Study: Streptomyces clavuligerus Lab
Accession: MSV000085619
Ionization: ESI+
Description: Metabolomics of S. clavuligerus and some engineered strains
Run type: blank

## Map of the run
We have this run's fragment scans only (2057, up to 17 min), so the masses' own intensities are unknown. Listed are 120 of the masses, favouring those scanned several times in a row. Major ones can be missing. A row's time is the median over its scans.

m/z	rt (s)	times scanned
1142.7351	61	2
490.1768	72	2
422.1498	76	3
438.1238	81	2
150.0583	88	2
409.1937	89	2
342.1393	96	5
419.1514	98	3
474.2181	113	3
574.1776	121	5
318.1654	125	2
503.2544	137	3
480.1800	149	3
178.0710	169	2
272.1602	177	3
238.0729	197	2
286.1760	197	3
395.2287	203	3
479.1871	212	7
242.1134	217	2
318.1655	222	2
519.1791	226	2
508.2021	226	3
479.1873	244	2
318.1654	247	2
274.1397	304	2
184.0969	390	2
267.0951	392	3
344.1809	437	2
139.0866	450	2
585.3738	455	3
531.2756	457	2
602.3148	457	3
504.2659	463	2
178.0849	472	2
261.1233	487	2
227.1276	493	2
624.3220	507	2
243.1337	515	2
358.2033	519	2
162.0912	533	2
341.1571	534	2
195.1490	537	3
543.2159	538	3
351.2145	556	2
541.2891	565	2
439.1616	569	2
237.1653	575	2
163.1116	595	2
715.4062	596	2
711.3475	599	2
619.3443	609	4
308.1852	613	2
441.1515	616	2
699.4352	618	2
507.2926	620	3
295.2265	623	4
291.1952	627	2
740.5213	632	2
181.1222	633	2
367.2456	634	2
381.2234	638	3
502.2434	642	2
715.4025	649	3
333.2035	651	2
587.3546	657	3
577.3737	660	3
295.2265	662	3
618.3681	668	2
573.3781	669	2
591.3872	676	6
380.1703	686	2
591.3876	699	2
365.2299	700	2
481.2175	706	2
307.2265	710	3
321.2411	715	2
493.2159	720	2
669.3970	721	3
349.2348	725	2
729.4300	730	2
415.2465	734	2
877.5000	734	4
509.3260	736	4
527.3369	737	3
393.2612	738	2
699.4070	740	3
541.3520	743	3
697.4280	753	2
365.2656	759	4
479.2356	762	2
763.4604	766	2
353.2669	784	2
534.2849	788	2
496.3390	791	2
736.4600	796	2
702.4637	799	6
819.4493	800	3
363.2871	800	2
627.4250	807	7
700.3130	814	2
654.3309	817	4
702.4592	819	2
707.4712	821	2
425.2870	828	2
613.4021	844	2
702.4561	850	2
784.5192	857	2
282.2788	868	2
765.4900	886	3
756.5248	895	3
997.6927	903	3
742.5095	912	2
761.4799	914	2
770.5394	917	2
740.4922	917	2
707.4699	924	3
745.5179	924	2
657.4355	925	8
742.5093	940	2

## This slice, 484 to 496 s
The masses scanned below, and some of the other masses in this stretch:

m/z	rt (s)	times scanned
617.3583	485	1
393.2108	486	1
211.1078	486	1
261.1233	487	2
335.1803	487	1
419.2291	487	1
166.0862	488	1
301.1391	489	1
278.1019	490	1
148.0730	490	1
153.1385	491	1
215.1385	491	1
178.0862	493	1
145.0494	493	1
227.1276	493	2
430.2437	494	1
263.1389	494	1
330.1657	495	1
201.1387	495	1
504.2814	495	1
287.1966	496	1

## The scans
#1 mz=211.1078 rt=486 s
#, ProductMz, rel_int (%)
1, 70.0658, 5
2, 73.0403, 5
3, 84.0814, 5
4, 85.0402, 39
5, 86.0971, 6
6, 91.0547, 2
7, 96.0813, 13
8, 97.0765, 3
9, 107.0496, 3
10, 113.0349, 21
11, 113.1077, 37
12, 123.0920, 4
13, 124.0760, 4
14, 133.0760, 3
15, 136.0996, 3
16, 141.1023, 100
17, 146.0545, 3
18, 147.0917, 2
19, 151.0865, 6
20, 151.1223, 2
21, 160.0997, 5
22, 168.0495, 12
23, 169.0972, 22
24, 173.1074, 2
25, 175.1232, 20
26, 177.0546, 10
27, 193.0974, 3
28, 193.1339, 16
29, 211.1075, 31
Composition C10H15N2O3+; not identified further. Estimated probability 0.94.
Assigned peaks:
- 211.1075 = C10H15N2O3+ precursor
- 169.0972 = C8H13N2O2+ (C2H2O lost)
- 151.0865 = C8H11N2O+ (C2H4O2 lost)
- 141.1023 = C7H13N2O+ (C3H2O2 lost)
- 124.0760 = C7H10NO+ (C3H5NO2 lost)
- 113.1077 = C6H13N2+ (C4H2O3 lost)
- 113.0349 = C4H5N2O2+ (C6H10O lost)
- 96.0813 = C6H10N+ (C4H5NO3 lost)
- 86.0971 = C5H12N+ (C5H3NO3 lost)
- 85.0402 = C3H5N2O+ (C7H10O2 lost)
- 84.0814 = C5H10N+ (C5H5NO3 lost)
- 73.0403 = C2H5N2O+ (C8H10O2 lost)
- 70.0658 = C4H8N+ (C6H7NO3 lost)

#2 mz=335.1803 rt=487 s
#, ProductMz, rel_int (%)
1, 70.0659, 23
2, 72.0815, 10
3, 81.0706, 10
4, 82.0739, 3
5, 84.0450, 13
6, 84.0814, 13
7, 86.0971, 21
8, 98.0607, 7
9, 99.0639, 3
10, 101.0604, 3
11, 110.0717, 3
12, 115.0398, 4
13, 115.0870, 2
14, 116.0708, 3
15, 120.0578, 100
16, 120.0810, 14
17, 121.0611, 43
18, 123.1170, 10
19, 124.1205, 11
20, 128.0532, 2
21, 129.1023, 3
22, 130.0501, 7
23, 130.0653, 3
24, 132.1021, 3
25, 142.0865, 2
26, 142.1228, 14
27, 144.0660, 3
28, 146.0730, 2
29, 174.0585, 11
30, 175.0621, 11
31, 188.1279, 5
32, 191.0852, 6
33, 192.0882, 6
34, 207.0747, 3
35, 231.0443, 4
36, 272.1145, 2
Small ions: 142.1228 C8H16NO+, 130.0501 C5H8NO3+, 123.1170 C9H15+, 120.0810 C8H10N+, 98.0607 C5H8NO+, 86.0971 C5H12N+, 84.0814 C5H10N+, 84.0450 C4H6NO+, 81.0706 C6H9+, 72.0815 C4H10N+, 70.0659 C4H8N+. Possible markers: 86.0971 (leucine or isoleucine immonium), 70.0659 (proline immonium). Candidate ion formulas, none certain: C14H27N2O7+ 0.08. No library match.

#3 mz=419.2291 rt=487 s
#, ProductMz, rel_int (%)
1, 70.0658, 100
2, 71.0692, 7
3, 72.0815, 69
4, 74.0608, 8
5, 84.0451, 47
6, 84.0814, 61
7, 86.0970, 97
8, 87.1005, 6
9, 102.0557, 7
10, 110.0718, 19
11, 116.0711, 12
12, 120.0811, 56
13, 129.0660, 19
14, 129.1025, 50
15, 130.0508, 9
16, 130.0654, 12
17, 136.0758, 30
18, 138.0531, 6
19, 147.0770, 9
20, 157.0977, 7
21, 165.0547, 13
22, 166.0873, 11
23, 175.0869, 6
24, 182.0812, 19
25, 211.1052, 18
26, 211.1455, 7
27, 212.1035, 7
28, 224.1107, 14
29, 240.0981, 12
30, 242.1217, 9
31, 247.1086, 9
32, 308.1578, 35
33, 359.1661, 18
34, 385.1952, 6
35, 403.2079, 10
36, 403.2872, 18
Best ion formula, uncertain: C21H31N4O5+. Estimated probability 0.52.
Assigned peaks:
- 247.1086 = C13H15N2O3+ (C8H16N2O2 lost)
- 240.0981 = C10H14N3O4+ (C11H17NO lost)
- 212.1035 = C9H14N3O3+
- 182.0812 = C9H12NO3+
- 175.0869 = C10H11N2O+
- 166.0873 = C9H12NO2+
- 165.0547 = C9H9O3+
- 157.0977 = C7H13N2O2+
- 147.0770 = C5H11N2O3+
- 136.0758 = C8H10NO+
- 130.0654 = C9H8N+
- 130.0508 = C5H8NO3+
- 129.1025 = C6H13N2O+
- 129.0660 = C5H9N2O2+
- 120.0811 = C8H10N+
- 116.0711 = C5H10NO2+
- 110.0718 = C5H8N3+
- 102.0557 = C4H8NO2+
- 86.0970 = C5H12N+
- 84.0814 = C5H10N+
- 84.0451 = C4H6NO+
- 74.0608 = C3H8NO+
- 72.0815 = C4H10N+
- 70.0658 = C4H8N+

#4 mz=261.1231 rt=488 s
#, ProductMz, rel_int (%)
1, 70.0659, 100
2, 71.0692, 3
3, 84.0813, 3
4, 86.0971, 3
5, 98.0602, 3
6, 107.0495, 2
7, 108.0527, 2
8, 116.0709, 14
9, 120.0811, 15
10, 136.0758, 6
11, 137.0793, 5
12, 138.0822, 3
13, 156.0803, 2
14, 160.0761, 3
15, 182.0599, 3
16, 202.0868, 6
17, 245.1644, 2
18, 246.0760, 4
Ion C14H17N2O3+, likely [M+H]+ of C14H16N2O3; structure open. Estimated probability 0.76. Class: Carboxylic acids and derivatives.
Assigned peaks:
- 202.0868 = C12H12NO2+ (C2H5NO lost)
- 136.0758 = C8H10NO+ (C6H7NO2 lost)
- 120.0811 = C8H10N+ (C6H7NO3 lost)
- 116.0709 = C5H10NO2+ (C9H7NO lost)
- 70.0659 = C4H8N+ (C10H9NO3 lost)
Structure candidates for C14H16N2O3 [M+H]+, most likely first:
- cyclo(tyrosyl-prolyl), O=C1NC(Cc2ccc(O)cc2)C(=O)N2CCCC12 (0.14)
- cyclo(-L-Phe-D-6-Hyp), O=C1C(Cc2ccccc2)N=C(O)C2(O)CCCN12 (0.05)
- something else (0.81)

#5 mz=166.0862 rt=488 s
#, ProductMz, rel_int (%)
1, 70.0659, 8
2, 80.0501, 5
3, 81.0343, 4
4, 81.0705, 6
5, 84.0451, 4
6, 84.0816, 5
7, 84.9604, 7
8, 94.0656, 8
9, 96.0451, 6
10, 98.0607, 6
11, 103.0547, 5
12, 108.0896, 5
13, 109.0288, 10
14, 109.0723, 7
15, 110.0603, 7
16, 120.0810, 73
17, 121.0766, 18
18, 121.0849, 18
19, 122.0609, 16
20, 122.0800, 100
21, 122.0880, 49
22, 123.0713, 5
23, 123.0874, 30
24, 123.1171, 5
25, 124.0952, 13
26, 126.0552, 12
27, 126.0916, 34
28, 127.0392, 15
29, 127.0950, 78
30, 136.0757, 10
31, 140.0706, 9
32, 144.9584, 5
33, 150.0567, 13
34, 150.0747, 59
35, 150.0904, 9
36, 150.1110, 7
Ion C9H12NO2+, likely [M+H]+ of C9H11NO2; structure open. Much of the strong signal is not assigned to this ion.

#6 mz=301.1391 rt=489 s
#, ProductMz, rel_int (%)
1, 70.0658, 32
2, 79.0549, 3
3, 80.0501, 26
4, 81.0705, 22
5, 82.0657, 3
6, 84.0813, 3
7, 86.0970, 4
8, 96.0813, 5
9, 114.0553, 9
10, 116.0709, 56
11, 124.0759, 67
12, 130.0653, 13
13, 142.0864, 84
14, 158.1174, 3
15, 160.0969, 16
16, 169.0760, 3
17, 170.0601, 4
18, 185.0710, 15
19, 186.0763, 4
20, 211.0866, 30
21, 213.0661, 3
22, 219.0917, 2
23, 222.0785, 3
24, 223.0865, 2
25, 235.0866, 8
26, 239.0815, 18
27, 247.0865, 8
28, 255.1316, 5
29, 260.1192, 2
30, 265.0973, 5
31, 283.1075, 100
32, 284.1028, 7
Ion C13H21N2O6+, likely [M+H]+ of C13H20N2O6; structure open. Estimated probability 0.90.
Assigned peaks:
- 211.0866 = C13H11N2O+
- 185.0710 = C11H9N2O+
- 170.0601 = C11H8NO+
- 160.0969 = C7H14NO3+ (C6H7NO3 lost)
- 142.0864 = C7H12NO2+ (C6H9NO4 lost)
- 130.0653 = C9H8N+
- 124.0759 = C7H10NO+ (C6H11NO5 lost)
- 116.0709 = C5H10NO2+ (C8H11NO4 lost)
- 114.0553 = C5H8NO2+ (C8H13NO4 lost)
- 96.0813 = C6H10N+
- 81.0705 = C6H9+
- 80.0501 = C5H6N+
- 70.0658 = C4H8N+

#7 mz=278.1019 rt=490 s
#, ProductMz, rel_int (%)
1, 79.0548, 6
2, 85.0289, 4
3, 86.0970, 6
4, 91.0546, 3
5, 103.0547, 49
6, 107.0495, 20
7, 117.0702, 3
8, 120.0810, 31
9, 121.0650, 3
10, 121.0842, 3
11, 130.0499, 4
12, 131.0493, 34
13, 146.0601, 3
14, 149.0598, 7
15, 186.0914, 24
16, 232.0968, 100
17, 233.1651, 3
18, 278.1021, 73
Ion C14H16NO5+, likely [M+H]+ of C14H15NO5; structure open. Estimated probability 0.86. Class: Carboxylic acids and derivatives.
Assigned peaks:
- 278.1021 = C14H16NO5+ precursor
- 232.0968 = C13H14NO3+ (CH2O2 lost)
- 186.0914 = C12H12NO+ (C2H4O4 lost)
- 149.0598 = C9H9O2+ (C5H7NO3 lost)
- 131.0493 = C9H7O+ (C5H9NO4 lost)
- 120.0810 = C8H10N+ (C6H6O5 lost)
- 107.0495 = C7H7O+ (C7H9NO4 lost)
- 103.0547 = C8H7+ (C6H9NO5 lost)
- 85.0289 = C4H5O2+ (C10H11NO3 lost)
- 79.0548 = C6H7+ (C8H9NO5 lost)
Structure candidates, most likely first:
- O=C(O)C1CCC(=O)N1C(Cc1ccccc1)C(=O)O as [M+H]+ (in silico) (0.17)
- 2-[[(1R)-1-carboxy-2-phenylethyl]amino]pentanedioic acid, O=C(O)CCC(NC(Cc1ccccc1)C(=O)O)C(=O)O as [M+H-H2O]+ (0.07)
- O=C(O)C1CC(=O)N(C(Cc2ccccc2)C(=O)O)C1 as [M+H]+ (0.05)
- CC(=CC(=O)O)C(=O)NC(Cc1ccccc1)C(=O)O as [M+H]+ (0.04)
- something else (0.67)

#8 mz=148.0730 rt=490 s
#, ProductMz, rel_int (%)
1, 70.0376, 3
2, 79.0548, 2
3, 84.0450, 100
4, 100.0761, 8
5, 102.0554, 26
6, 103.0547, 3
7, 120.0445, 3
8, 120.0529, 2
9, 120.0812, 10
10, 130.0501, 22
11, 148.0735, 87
Small ions: 102.0554 C4H8NO2+, 100.0761 C5H10NO+, 84.0450 C4H6NO+. Possible markers: 84.0450 (glutamate or glutamine fragment). No confident formula. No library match.

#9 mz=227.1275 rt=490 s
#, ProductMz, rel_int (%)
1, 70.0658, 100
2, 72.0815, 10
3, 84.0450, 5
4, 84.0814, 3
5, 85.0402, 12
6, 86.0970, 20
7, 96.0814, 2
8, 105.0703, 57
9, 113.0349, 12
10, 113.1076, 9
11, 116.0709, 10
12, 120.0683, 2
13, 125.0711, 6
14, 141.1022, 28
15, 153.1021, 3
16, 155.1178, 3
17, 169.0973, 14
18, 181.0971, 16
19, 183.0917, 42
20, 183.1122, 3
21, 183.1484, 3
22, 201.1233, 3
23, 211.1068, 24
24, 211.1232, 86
Small ions: 169.0973 C8H13N2O2+, 105.0703 C8H9+, 86.0970 C5H12N+, 72.0815 C4H10N+, 70.0658 C4H8N+. Possible markers: 86.0970 (leucine or isoleucine immonium), 70.0658 (proline immonium). No confident formula. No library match.

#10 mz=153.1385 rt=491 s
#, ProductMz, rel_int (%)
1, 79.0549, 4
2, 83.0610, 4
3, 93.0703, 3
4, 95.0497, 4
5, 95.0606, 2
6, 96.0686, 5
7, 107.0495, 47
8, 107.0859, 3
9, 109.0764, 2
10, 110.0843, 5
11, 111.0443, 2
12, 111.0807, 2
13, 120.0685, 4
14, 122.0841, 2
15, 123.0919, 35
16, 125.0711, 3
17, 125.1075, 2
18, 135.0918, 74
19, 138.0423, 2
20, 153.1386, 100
Best ion formula, uncertain: C9H17N2+.

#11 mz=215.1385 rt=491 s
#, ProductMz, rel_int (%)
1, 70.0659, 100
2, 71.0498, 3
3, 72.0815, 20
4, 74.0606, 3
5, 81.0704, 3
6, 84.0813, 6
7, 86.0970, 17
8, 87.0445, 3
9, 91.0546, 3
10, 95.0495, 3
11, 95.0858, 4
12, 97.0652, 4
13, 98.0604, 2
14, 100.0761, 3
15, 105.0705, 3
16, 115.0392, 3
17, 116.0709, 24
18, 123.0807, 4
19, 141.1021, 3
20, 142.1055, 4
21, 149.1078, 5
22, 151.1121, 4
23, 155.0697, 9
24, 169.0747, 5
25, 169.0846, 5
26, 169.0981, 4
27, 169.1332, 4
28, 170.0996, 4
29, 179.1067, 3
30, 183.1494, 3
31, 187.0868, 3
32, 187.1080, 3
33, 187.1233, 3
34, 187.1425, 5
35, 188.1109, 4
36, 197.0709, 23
Ion C10H19N2O3+, likely [M+H]+ of C10H18N2O3; structure open. Estimated probability 0.79. Class: Carboxylic acids and derivatives.
Assigned peaks:
- 169.0981 = C8H13N2O2+ (C2H6O lost)
- 155.0697 = C8H11O3+ (C2H8N2 lost)
- 149.1078 = C9H13N2+
- 116.0709 = C5H10NO2+ (C5H9NO lost)
- 86.0970 = C5H12N+ (C5H7NO3 lost)
- 84.0813 = C5H10N+ (C5H9NO3 lost)
- 72.0815 = C4H10N+ (C6H9NO3 lost)
- 70.0659 = C4H8N+ (C6H11NO3 lost)

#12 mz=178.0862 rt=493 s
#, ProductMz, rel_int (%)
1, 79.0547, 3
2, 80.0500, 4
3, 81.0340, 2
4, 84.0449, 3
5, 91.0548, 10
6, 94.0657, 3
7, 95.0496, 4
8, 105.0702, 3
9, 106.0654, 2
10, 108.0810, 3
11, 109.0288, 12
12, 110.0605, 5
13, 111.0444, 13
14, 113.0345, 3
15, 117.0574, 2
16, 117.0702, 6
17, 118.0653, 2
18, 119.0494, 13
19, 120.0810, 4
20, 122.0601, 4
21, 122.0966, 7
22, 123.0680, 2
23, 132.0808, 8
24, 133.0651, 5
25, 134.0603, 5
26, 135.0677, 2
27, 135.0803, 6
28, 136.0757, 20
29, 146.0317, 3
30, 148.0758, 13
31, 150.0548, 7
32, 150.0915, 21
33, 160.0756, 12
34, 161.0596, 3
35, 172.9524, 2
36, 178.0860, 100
Composition C10H12NO2+; not identified further. Estimated probability 0.99.
Assigned peaks:
- 178.0860 = C10H12NO2+ precursor
- 161.0596 = C10H9O2+ (NH3 lost)
- 160.0756 = C10H10NO+ (H2O lost)
- 150.0915 = C9H12NO+ (CO lost)
- 150.0548 = C8H8NO2+ (C2H4 lost)
- 148.0758 = C9H10NO+ (CH2O lost)
- 136.0757 = C8H10NO+ (C2H2O lost)
- 135.0803 = C9H11O+ (HNCO lost)
- 134.0603 = C8H8NO+ (C2H4O lost)
- 133.0651 = C9H9O+ (CH3NO lost)
- 132.0808 = C9H10N+ (CH2O2 lost)
- 122.0966 = C8H12N+ (C2O2 lost)
- 122.0601 = C7H8NO+ (C3H4O lost)
- 120.0810 = C8H10N+ (C2H2O2 lost)
- 119.0494 = C8H7O+ (C2H5NO lost)
- 118.0653 = C8H8N+ (C2H4O2 lost)
- 117.0702 = C9H9+ (CH3NO2 lost)
- 111.0444 = C6H7O2+ (C4H5N lost)
- 110.0605 = C6H8NO+ (C4H4O lost)
- 109.0288 = C6H5O2+ (C4H7N lost)
- 108.0810 = C7H10N+ (C3H2O2 lost)
- 106.0654 = C7H8N+ (C3H4O2 lost)
- 105.0702 = C8H9+ (C2H3NO2 lost)
- 95.0496 = C6H7O+ (C4H5NO lost)
- 94.0657 = C6H8N+ (C4H4O2 lost)
- 91.0548 = C7H7+ (C3H5NO2 lost)
- 84.0449 = C4H6NO+ (C6H6O lost)
- 81.0340 = C5H5O+ (C5H7NO lost)
- 80.0500 = C5H6N+ (C5H6O2 lost)
- 79.0547 = C6H7+ (C4H5NO2 lost)

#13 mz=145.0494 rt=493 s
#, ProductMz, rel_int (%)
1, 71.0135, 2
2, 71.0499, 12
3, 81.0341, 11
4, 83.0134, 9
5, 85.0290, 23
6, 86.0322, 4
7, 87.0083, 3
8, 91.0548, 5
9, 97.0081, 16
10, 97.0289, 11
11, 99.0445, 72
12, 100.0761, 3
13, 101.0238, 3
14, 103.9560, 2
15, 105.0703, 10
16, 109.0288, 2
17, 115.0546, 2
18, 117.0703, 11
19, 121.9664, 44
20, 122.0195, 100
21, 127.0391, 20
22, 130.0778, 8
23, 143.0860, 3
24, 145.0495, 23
Composition C6H9O4+; not identified further.

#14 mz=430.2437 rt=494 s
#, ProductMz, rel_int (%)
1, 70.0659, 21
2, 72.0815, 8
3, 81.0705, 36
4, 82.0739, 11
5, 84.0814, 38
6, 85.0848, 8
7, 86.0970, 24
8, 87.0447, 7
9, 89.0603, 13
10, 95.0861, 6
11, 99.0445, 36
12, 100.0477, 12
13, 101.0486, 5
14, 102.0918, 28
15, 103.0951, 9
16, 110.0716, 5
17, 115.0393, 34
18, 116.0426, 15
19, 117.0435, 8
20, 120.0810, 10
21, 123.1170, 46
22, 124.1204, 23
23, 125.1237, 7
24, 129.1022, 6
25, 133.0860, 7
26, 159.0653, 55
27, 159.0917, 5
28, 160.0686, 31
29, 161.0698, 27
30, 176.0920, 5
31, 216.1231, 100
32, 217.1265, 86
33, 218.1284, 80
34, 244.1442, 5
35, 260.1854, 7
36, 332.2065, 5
Best ion formula, uncertain: C21H36NO8+. Estimated probability 0.81.
Assigned peaks:
- 332.2065 = C16H30NO6+ (C5H6O2 lost)
- 260.1854 = C13H26NO4+ (C8H10O4 lost)
- 216.1231 = C10H18NO4+
- 176.0920 = C7H14NO4+
- 159.0653 = C7H11O4+
- 133.0860 = C6H13O3+
- 123.1170 = C9H15+
- 120.0810 = C8H10N+
- 115.0393 = C5H7O3+
- 102.0918 = C5H12NO+
- 99.0445 = C5H7O2+
- 95.0861 = C7H11+
- 89.0603 = C4H9O2+
- 87.0447 = C4H7O2+
- 86.0970 = C5H12N+
- 84.0814 = C5H10N+
- 81.0705 = C6H9+
- 72.0815 = C4H10N+
- 70.0659 = C4H8N+

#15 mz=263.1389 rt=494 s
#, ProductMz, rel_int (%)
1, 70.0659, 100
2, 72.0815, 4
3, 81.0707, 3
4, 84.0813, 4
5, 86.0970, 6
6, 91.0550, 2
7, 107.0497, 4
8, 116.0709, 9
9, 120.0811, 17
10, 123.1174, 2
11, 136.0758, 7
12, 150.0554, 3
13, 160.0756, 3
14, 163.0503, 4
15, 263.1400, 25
Composition C14H19N2O3+; not identified further. Estimated probability 1.00. Class: Carboxylic acids and derivatives.
Assigned peaks:
- 263.1400 = C14H19N2O3+ precursor
- 163.0503 = C8H7N2O2+ (C6H12O lost)
- 136.0758 = C8H10NO+ (C6H9NO2 lost)
- 120.0811 = C8H10N+ (C6H9NO3 lost)
- 116.0709 = C5H10NO2+ (C9H9NO lost)
- 86.0970 = C5H12N+ (C9H7NO3 lost)
- 72.0815 = C4H10N+ (C10H9NO3 lost)
- 70.0659 = C4H8N+ (C10H11NO3 lost)

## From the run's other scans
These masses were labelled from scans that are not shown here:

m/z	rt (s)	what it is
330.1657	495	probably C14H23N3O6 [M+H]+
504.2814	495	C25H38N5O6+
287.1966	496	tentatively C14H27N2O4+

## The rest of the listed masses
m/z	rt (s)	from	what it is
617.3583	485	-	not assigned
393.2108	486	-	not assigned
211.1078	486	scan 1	C10H15N2O3+
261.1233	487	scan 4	probably C14H16N2O3 [M+H]+
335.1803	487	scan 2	not assigned
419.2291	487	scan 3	tentatively C21H31N4O5+
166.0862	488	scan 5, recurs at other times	probably C9H11NO2 [M+H]+ (the spectrum may be mixed) (perhaps background, or a peak's tail)
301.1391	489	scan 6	probably C13H20N2O6 [M+H]+
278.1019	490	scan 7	probably C14H15NO5 [M+H]+
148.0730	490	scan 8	not assigned
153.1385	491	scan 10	tentatively C9H17N2+
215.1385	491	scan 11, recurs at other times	probably C10H18N2O3 [M+H]+ (perhaps background, or a peak's tail)
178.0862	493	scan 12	C10H12NO2+
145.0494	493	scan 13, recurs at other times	probably C6H9O4+ (perhaps background, or a peak's tail)
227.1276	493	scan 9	not assigned
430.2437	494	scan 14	tentatively C21H36NO8+
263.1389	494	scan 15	C14H19N2O3+
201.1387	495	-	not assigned